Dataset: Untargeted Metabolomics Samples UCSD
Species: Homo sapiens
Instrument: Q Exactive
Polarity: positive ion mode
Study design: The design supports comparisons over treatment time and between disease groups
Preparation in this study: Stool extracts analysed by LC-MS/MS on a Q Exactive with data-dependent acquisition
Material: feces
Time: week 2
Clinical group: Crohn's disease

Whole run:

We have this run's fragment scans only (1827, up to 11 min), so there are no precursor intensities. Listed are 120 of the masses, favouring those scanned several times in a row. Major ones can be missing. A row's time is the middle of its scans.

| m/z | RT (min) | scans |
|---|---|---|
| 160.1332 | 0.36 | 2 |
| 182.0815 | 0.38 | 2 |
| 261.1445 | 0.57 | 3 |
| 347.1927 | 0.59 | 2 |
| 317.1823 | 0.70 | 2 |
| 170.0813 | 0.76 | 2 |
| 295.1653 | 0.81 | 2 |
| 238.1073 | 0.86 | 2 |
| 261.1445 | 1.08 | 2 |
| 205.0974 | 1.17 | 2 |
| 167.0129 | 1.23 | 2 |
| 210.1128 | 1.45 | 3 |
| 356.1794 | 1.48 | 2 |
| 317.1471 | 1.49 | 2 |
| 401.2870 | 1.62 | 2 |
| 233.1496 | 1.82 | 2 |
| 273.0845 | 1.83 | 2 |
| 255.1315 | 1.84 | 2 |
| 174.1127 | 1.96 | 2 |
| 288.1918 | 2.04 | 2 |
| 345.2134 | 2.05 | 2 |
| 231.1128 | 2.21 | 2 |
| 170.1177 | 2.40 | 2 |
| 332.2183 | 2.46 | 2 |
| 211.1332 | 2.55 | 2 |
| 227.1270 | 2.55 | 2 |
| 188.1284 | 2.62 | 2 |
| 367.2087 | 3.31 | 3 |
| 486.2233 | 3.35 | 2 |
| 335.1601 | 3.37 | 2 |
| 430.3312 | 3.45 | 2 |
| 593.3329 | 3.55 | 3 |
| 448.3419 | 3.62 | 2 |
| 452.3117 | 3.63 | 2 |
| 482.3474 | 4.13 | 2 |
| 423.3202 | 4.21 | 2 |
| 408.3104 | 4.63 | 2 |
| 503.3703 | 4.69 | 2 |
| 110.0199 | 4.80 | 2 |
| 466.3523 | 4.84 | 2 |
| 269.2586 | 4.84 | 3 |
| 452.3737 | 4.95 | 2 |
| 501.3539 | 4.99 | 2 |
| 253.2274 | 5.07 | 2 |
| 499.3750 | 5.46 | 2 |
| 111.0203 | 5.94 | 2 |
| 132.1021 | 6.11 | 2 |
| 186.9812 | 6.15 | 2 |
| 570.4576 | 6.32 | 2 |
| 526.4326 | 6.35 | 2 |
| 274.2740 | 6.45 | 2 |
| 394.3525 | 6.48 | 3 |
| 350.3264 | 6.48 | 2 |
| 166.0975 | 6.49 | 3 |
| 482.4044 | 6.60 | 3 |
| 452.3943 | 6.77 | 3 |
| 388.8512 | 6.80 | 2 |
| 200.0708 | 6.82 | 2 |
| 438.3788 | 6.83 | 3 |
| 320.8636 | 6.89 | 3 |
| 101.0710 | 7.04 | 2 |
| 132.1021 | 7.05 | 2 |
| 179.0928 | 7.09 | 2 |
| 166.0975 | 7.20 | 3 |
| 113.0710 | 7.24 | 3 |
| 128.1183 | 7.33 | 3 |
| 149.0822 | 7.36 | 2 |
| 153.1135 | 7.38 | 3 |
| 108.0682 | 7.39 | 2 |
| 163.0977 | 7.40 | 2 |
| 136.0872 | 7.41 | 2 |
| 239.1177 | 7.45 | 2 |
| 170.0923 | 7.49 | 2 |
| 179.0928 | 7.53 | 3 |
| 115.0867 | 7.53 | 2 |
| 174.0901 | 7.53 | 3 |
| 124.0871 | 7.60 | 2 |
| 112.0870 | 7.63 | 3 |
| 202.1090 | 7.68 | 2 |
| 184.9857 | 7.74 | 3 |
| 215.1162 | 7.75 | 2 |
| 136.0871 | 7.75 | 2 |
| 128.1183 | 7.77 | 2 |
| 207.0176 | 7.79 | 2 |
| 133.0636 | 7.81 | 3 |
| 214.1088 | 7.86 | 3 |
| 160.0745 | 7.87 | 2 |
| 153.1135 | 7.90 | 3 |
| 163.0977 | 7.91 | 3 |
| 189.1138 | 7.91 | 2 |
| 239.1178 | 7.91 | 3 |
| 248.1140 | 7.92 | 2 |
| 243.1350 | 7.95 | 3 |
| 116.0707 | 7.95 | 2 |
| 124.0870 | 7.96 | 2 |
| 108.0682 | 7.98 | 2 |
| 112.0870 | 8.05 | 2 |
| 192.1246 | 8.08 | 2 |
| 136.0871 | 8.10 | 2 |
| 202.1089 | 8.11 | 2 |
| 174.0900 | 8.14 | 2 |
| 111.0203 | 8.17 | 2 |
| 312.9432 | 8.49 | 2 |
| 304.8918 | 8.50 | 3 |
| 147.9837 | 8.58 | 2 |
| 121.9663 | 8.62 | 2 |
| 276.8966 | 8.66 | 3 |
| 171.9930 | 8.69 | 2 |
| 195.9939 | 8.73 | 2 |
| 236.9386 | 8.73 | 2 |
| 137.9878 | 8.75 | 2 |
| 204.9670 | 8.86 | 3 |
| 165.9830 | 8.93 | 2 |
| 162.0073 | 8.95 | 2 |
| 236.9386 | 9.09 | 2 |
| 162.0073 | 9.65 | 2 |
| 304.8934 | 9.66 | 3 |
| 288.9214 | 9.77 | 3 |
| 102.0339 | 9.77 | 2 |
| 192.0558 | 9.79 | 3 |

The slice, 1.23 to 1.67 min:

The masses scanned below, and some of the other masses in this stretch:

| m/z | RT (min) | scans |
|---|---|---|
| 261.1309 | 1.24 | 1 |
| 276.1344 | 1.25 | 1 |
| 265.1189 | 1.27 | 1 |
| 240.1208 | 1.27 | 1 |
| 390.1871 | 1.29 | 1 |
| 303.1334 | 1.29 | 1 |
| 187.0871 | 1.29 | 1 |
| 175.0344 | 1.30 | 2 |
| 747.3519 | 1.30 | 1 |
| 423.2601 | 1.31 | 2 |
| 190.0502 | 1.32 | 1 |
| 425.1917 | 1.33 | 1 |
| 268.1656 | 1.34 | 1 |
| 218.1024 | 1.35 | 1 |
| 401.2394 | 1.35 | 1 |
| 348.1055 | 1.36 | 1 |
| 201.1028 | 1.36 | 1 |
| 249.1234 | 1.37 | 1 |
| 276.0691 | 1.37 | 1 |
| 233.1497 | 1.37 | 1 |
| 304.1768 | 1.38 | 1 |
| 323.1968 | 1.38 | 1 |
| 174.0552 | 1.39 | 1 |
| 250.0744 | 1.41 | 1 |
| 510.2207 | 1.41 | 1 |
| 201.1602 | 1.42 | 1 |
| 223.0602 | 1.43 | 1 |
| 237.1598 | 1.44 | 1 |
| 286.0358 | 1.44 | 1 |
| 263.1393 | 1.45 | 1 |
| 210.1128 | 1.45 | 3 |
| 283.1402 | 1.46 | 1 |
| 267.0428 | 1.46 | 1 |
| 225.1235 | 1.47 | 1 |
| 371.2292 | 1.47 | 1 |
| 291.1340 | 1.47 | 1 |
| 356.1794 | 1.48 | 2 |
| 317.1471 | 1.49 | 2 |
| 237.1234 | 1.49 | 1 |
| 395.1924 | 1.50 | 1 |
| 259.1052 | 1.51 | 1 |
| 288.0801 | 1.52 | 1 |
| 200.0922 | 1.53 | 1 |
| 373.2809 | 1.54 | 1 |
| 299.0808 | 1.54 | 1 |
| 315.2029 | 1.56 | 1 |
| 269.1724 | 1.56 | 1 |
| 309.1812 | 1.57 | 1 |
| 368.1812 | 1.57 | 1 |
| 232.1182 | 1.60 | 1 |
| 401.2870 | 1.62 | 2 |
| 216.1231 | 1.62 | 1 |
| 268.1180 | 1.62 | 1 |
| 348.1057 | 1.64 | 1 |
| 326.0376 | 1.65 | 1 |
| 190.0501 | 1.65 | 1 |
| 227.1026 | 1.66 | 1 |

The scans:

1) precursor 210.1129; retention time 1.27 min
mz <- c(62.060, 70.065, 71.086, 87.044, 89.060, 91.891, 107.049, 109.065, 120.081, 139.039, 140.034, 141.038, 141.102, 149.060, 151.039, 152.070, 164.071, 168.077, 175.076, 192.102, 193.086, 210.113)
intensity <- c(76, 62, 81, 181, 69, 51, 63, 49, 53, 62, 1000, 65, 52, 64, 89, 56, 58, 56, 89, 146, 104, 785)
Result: Likely formula C11H15NO3 ([M+H]+, ion C11H16NO3+).
Possible structures for C11H15NO3 [M+H]+ (probability): 0.15 CC(C)CCOC(=O)c1cccnc1O (in silico); 0.03 CCC(C)COC(=O)c1cccnc1O (in silico); 0.82 not listed

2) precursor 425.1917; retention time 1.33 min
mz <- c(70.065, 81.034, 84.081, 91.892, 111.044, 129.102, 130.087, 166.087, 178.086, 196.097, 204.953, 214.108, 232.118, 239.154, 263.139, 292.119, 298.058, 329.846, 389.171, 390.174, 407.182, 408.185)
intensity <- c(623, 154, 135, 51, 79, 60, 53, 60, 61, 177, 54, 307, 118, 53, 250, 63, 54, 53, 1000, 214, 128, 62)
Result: Likely formula C20H28N2O8 ([M+H]+, ion C20H29N2O8+).
Possible structures for C20H28N2O8 [M+H]+ (probability): 0.10 O=C(O)C(Cc1ccccc1)NC(=O)C1CCCN1CC(=O)C(O)C(O)C(O)CO (in silico); 0.09 O=C(O)C(Cc1ccccc1)NC(=O)C1CCCN1CC1(O)OC(CO)C(O)C1O (in silico); 0.81 not listed

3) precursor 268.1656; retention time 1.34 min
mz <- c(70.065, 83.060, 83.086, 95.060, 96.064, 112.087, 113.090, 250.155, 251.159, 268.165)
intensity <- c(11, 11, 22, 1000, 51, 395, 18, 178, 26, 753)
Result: Likely formula C13H21N3O3 ([M+H]+, ion C13H22N3O3+). Class: Fatty Acyls.
Possible structures for C13H21N3O3 [M+H]+ (probability): 0.18 O=C(O)CCCCCCC(=O)NCCc1cnc[nH]1 (in silico); 0.82 not listed

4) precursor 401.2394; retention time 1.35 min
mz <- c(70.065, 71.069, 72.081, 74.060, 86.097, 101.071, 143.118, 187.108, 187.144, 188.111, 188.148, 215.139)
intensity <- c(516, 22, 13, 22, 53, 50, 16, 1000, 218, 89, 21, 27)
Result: Likely formula C18H32N4O6 ([M+H]+, ion C18H33N4O6+). Class: Polypeptides.
Possible structures for C18H32N4O6 [M+H]+ (probability): 0.08 CCC(C)C(NC(=O)C(N)C(C)O)C(=O)N1CCCC1C(=O)NC(C)C(=O)O (in silico); 0.06 CC(C)CC(NC(=O)C(N)C(C)O)C(=O)N1CCCC1C(=O)NC(C)C(=O)O (in silico); 0.86 not listed

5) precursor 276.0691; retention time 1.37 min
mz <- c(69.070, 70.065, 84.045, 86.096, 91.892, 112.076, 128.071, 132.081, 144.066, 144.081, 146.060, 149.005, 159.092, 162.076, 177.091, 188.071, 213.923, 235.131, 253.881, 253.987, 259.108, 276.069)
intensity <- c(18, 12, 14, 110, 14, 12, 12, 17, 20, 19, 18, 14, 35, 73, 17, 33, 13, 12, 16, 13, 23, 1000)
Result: By mass alone: 162.076 C6H12NO4+, 144.081 C10H10N+, 144.066 C6H10NO3+, 132.081 C9H10N+, 69.070 C5H9+. No formula scored well. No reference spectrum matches.

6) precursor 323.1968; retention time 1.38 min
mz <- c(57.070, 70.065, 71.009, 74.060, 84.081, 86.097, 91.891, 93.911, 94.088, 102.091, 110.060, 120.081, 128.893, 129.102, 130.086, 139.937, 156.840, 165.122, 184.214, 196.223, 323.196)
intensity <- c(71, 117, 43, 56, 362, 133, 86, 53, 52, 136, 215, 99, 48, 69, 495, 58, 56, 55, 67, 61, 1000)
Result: Tentative composition C17H27N2O4+.

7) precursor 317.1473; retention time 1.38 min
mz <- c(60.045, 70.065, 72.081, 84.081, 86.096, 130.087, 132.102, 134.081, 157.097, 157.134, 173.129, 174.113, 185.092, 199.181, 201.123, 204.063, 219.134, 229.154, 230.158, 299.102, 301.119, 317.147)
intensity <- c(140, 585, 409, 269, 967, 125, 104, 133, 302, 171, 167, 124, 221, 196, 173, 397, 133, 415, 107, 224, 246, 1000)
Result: Tentatively H-Leu-Tyr-OH, CC(C)CC(N)C(=O)NC(Cc1ccc(O)cc1)C(=O)O or a related isomer (C15H22N2O4, [M+Na]+).

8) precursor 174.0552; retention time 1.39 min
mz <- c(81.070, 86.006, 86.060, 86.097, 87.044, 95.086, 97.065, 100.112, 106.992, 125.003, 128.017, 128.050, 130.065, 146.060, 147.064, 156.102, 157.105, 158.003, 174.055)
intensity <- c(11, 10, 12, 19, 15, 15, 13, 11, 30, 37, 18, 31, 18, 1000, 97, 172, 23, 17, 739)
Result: Likely formula C10H7NO2 ([M+H]+, ion C10H8NO2+).
Possible structures for C10H7NO2 [M+H]+ (probability): 0.42 2-quinolinecarboxylic acid, O=C(O)c1ccc2ccccc2n1; 0.58 not listed

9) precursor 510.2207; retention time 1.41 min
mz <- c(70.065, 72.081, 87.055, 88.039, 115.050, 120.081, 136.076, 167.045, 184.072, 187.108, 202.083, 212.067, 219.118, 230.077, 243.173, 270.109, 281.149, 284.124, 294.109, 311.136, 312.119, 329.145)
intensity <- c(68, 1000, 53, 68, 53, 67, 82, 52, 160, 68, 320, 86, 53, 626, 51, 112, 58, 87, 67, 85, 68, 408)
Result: By mass alone: 136.076 C8H10NO+, 120.081 C8H10N+, 88.039 C3H6NO2+, 72.081 C4H10N+, 70.065 C4H8N+. No formula scored well. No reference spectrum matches.

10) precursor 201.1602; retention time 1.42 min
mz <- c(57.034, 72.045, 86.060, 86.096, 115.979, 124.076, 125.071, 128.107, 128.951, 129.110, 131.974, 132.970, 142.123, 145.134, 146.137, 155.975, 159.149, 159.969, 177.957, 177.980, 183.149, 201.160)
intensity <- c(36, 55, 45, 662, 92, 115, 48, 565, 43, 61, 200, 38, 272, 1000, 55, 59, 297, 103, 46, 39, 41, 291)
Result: Level 3: C10H20N2O2 | [M+H]+ | CCC(=O)NCCCCCNC(C)=O or isomer

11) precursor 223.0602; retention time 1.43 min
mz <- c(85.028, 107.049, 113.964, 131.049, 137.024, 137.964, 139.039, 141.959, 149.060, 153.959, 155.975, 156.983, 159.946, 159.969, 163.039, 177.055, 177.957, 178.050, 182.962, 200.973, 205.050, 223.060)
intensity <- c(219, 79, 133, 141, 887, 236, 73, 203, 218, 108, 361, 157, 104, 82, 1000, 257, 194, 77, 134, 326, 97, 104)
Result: The ion is C11H11O5+.

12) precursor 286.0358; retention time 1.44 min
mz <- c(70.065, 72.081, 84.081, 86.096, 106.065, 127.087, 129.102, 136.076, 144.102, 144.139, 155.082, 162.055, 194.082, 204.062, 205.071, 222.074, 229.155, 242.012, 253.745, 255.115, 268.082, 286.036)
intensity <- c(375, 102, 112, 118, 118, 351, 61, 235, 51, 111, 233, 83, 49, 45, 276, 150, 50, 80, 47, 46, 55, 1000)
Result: By mass alone: 84.081 C5H10N+, 72.081 C4H10N+, 70.065 C4H8N+. Often a marker: 84.081 (lysine or pipecolate immonium), 70.065 (proline immonium); isomers are possible. No formula scored well. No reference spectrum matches.

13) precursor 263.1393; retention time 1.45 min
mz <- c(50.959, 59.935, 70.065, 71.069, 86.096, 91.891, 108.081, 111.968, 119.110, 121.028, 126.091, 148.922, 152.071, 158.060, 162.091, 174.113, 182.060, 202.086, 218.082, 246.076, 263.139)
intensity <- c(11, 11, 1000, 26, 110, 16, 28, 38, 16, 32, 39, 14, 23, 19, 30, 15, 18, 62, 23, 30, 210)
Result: Likely formula C14H18N2O3 ([M+H]+, ion C14H19N2O3+).
Possible structures for C14H18N2O3 [M+H]+ (probability): 0.39 Prolylyphenylalanine, O=C(O)C(Cc1ccccc1)NC(=O)C1CCCN1; 0.61 not listed

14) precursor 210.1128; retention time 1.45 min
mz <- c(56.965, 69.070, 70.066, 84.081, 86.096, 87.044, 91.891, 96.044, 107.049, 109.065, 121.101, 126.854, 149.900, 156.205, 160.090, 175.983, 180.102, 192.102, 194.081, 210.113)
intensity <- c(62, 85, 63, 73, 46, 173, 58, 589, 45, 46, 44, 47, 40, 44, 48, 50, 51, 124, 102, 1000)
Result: The ion is C11H16NO3+.

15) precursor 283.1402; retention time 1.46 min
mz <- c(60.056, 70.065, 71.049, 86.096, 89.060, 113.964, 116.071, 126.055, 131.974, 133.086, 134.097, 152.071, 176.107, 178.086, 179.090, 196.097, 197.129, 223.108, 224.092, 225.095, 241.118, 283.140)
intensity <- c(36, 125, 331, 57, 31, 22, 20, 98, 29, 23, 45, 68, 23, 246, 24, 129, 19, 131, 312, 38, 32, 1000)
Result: By mass alone: 152.071 C8H10NO2+, 126.055 C6H8NO2+, 86.096 C5H12N+, 71.049 C4H7O+, 70.065 C4H8N+. Often a marker: 86.096 (leucine or isoleucine immonium), 70.065 (proline immonium); isomers are possible. Ranked ion formulas (unconfirmed): C12H19N4O4+, score 0.64. Top candidate: [M+H]+ of C12H18N4O4. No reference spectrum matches.

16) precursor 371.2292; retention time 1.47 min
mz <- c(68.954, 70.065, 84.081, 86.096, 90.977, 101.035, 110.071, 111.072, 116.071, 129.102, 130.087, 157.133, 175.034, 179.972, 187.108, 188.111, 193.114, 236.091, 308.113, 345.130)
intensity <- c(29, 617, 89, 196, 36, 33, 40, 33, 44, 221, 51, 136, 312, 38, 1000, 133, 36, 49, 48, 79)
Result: Likely formula C17H30N4O5 ([M+H]+, ion C17H31N4O5+).

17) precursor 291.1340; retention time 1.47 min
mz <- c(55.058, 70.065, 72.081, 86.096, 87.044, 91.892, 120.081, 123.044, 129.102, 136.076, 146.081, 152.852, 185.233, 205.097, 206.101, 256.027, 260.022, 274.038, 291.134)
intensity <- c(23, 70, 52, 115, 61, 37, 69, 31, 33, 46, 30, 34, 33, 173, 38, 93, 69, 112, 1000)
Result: Tentative composition C15H19N2O4+.

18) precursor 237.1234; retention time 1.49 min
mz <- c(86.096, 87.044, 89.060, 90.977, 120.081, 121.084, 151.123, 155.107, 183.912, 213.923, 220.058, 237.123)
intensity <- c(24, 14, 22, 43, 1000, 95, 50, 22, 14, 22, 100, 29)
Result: Likely formula C12H16N2O3 ([M+H]+, ion C12H17N2O3+).

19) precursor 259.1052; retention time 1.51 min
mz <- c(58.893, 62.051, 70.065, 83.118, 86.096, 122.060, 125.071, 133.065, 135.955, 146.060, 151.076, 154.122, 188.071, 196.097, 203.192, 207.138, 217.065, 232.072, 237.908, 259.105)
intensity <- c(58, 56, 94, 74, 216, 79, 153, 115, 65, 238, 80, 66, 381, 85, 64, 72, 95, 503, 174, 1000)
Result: Appears at about the same time as scan 18, and together they fit one molecule, C12H16N2O3, as [M+H]+ there and [M+Na]+ here. The ion is then C12H16N2NaO3+.

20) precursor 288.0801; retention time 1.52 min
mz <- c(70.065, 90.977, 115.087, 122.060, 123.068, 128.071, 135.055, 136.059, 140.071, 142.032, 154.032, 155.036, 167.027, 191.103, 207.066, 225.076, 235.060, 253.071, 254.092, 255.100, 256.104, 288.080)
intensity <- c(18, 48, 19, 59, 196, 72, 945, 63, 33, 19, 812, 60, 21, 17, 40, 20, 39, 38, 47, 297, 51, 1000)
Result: Likely formula C14H13N3O2S ([M+H]+, ion C14H14N3O2S+).
Possible structures for C14H13N3O2S [M+H]+ (probability): 0.43 Cc1c(CSc2nc3ccc(O)cc3[nH]2)[nH]ccc1=O; 0.07 Cc1c(O)ccnc1CSc1nc2c(O)cccc2[nH]1 (in silico); 0.50 not listed

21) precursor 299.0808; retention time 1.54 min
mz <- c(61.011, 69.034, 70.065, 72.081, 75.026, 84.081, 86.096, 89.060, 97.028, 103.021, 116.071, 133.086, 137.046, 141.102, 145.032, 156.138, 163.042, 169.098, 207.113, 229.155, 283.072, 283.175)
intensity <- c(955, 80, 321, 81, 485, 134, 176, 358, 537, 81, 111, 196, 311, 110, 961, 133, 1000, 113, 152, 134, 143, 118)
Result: [M+H]+ of C11H14N4O4S. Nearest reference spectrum 5'-Methylthioinosine, CSCC1OC(n2cnc3c(=O)nc[nH]c32)C(O)C1O; the fit is partial, so an isomer is as likely.

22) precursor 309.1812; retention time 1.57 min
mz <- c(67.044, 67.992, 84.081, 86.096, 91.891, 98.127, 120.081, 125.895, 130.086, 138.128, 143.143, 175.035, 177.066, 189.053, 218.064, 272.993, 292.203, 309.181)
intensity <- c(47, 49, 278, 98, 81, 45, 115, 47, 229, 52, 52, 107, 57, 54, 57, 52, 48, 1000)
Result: Likely formula C16H24N2O4 ([M+H]+, ion C16H25N2O4+).

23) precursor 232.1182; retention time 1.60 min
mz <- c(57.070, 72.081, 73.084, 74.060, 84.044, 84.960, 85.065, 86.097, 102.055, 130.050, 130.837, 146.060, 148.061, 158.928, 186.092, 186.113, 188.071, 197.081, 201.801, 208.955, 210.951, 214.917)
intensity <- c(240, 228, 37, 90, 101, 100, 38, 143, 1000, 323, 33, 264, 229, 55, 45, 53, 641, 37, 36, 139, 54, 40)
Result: Likely formula C10H17NO5 ([M+H]+, ion C10H18NO5+). Class: Carboxylic acids and derivatives.
Possible structures for C10H17NO5 [M+H]+ (probability): 0.15 CC(C)CC(=O)NC(CCC(=O)O)C(=O)O; 0.04 2-(2-methylbutanoylamino)pentanedioic acid, CCC(C)C(=O)NC(CCC(=O)O)C(=O)O; 0.81 not listed

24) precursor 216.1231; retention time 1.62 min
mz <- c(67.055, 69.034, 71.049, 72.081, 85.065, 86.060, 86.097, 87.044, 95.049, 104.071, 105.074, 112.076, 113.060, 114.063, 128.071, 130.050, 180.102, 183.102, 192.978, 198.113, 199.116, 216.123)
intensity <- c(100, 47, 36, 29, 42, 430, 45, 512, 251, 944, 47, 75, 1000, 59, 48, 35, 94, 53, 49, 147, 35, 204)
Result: The ion is C10H18NO4+.
Possible structures (probability): 0.08 Fuscoatramide, CC(=CC(=O)NCCCC(=O)O)CCO as [M+H]+; 0.06 Hopantenic acid, CC(C)(CO)C(O)C(=O)NCCCC(=O)O as [M+H-H2O]+; 0.86 not listed

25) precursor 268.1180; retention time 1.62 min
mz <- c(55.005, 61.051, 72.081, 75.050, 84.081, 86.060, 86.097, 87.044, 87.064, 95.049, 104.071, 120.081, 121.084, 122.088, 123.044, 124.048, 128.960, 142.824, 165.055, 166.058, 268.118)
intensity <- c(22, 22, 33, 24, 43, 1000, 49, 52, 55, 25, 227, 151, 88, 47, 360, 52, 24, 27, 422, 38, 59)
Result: Likely formula C13H17NO5 ([M+H]+, ion C13H18NO5+). Class: Carboxylic acids and derivatives.
Possible structures for C13H17NO5 [M+H]+ (probability): 0.22 O=C(O)CCCNC(=O)CCc1ccc(O)c(O)c1 (in silico); 0.78 not listed

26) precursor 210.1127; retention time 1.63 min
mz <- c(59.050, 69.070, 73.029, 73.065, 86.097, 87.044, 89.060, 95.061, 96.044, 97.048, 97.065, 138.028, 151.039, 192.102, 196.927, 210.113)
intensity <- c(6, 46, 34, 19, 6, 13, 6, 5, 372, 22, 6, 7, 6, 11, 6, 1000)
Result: Tentative composition C11H16NO3+.

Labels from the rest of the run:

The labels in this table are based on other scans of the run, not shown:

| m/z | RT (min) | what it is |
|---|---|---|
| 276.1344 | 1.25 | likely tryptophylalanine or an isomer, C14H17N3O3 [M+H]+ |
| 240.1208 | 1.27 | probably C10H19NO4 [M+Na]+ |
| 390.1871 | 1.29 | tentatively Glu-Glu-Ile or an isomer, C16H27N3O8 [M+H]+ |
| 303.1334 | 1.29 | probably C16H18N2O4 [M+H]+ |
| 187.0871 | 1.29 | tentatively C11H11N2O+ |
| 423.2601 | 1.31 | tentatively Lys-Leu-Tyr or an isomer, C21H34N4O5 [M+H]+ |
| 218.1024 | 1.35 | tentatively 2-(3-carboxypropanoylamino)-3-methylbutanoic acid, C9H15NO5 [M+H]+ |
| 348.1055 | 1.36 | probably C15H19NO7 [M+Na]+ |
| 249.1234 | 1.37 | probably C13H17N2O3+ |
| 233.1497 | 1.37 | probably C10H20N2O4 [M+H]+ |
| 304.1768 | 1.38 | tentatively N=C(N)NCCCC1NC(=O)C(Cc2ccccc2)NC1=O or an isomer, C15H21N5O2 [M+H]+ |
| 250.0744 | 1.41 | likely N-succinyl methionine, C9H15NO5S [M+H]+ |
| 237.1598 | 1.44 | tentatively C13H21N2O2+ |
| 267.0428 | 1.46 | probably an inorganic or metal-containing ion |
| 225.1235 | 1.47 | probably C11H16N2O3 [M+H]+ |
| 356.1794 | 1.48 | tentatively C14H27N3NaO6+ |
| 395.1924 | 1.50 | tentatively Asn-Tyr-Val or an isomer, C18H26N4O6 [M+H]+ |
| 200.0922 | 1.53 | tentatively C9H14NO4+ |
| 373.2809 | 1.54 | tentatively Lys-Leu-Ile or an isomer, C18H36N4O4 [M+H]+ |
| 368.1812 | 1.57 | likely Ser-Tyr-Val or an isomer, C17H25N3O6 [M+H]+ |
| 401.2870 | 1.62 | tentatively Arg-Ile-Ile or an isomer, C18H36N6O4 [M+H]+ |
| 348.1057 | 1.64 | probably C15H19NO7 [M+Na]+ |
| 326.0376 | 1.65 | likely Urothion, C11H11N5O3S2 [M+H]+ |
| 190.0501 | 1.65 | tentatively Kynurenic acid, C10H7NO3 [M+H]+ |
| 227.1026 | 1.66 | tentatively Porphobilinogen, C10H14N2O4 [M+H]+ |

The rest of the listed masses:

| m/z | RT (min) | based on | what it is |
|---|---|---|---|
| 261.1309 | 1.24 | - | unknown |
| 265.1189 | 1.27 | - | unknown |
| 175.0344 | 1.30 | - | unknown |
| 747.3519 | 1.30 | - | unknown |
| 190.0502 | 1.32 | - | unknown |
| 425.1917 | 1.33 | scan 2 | probably C20H28N2O8 [M+H]+ |
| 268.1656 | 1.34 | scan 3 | probably C13H21N3O3 [M+H]+ |
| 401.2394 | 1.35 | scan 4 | probably C18H32N4O6 [M+H]+ |
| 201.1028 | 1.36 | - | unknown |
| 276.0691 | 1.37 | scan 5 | unknown |
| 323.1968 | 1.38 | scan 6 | tentatively C17H27N2O4+ |
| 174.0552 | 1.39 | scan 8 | probably C10H7NO2 [M+H]+ |
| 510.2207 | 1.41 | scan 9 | unknown |
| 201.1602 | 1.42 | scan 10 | tentatively CCC(=O)NCCCCCNC(C)=O or an isomer, C10H20N2O2 [M+H]+ |
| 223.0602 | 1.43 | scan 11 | C11H11O5+ |
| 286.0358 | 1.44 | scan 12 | unknown |
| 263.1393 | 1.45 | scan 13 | probably C14H18N2O3 [M+H]+ |
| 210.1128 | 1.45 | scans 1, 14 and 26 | probably C11H15NO3 [M+H]+ |
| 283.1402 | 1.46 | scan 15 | unknown |
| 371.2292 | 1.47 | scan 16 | probably C17H30N4O5 [M+H]+ |
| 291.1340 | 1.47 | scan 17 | tentatively C15H19N2O4+ |
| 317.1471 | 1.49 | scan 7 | tentatively H-Leu-Tyr-OH or an isomer, C15H22N2O4 [M+Na]+ |
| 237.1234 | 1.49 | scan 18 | probably C12H16N2O3 [M+H]+ |
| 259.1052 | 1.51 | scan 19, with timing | probably [M+Na]+ of the molecule that gives 237.1234 (C12H16N2O3) |
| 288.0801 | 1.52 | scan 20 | probably C14H13N3O2S [M+H]+ |
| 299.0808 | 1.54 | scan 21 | tentatively 5'-Methylthioinosine or an isomer, C11H14N4O4S [M+H]+ |
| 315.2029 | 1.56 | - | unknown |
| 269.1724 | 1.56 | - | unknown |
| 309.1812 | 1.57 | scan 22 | probably C16H24N2O4 [M+H]+ |
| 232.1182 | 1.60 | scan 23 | probably C10H17NO5 [M+H]+ |
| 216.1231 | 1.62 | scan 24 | C10H18NO4+ |
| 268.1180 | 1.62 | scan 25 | probably C13H17NO5 [M+H]+ |

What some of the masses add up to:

- At 1.49 min, 2 masses probably come from one molecule, C12H16N2O3: 237.1234 [M+H]+ and 259.1052 [M+Na]+.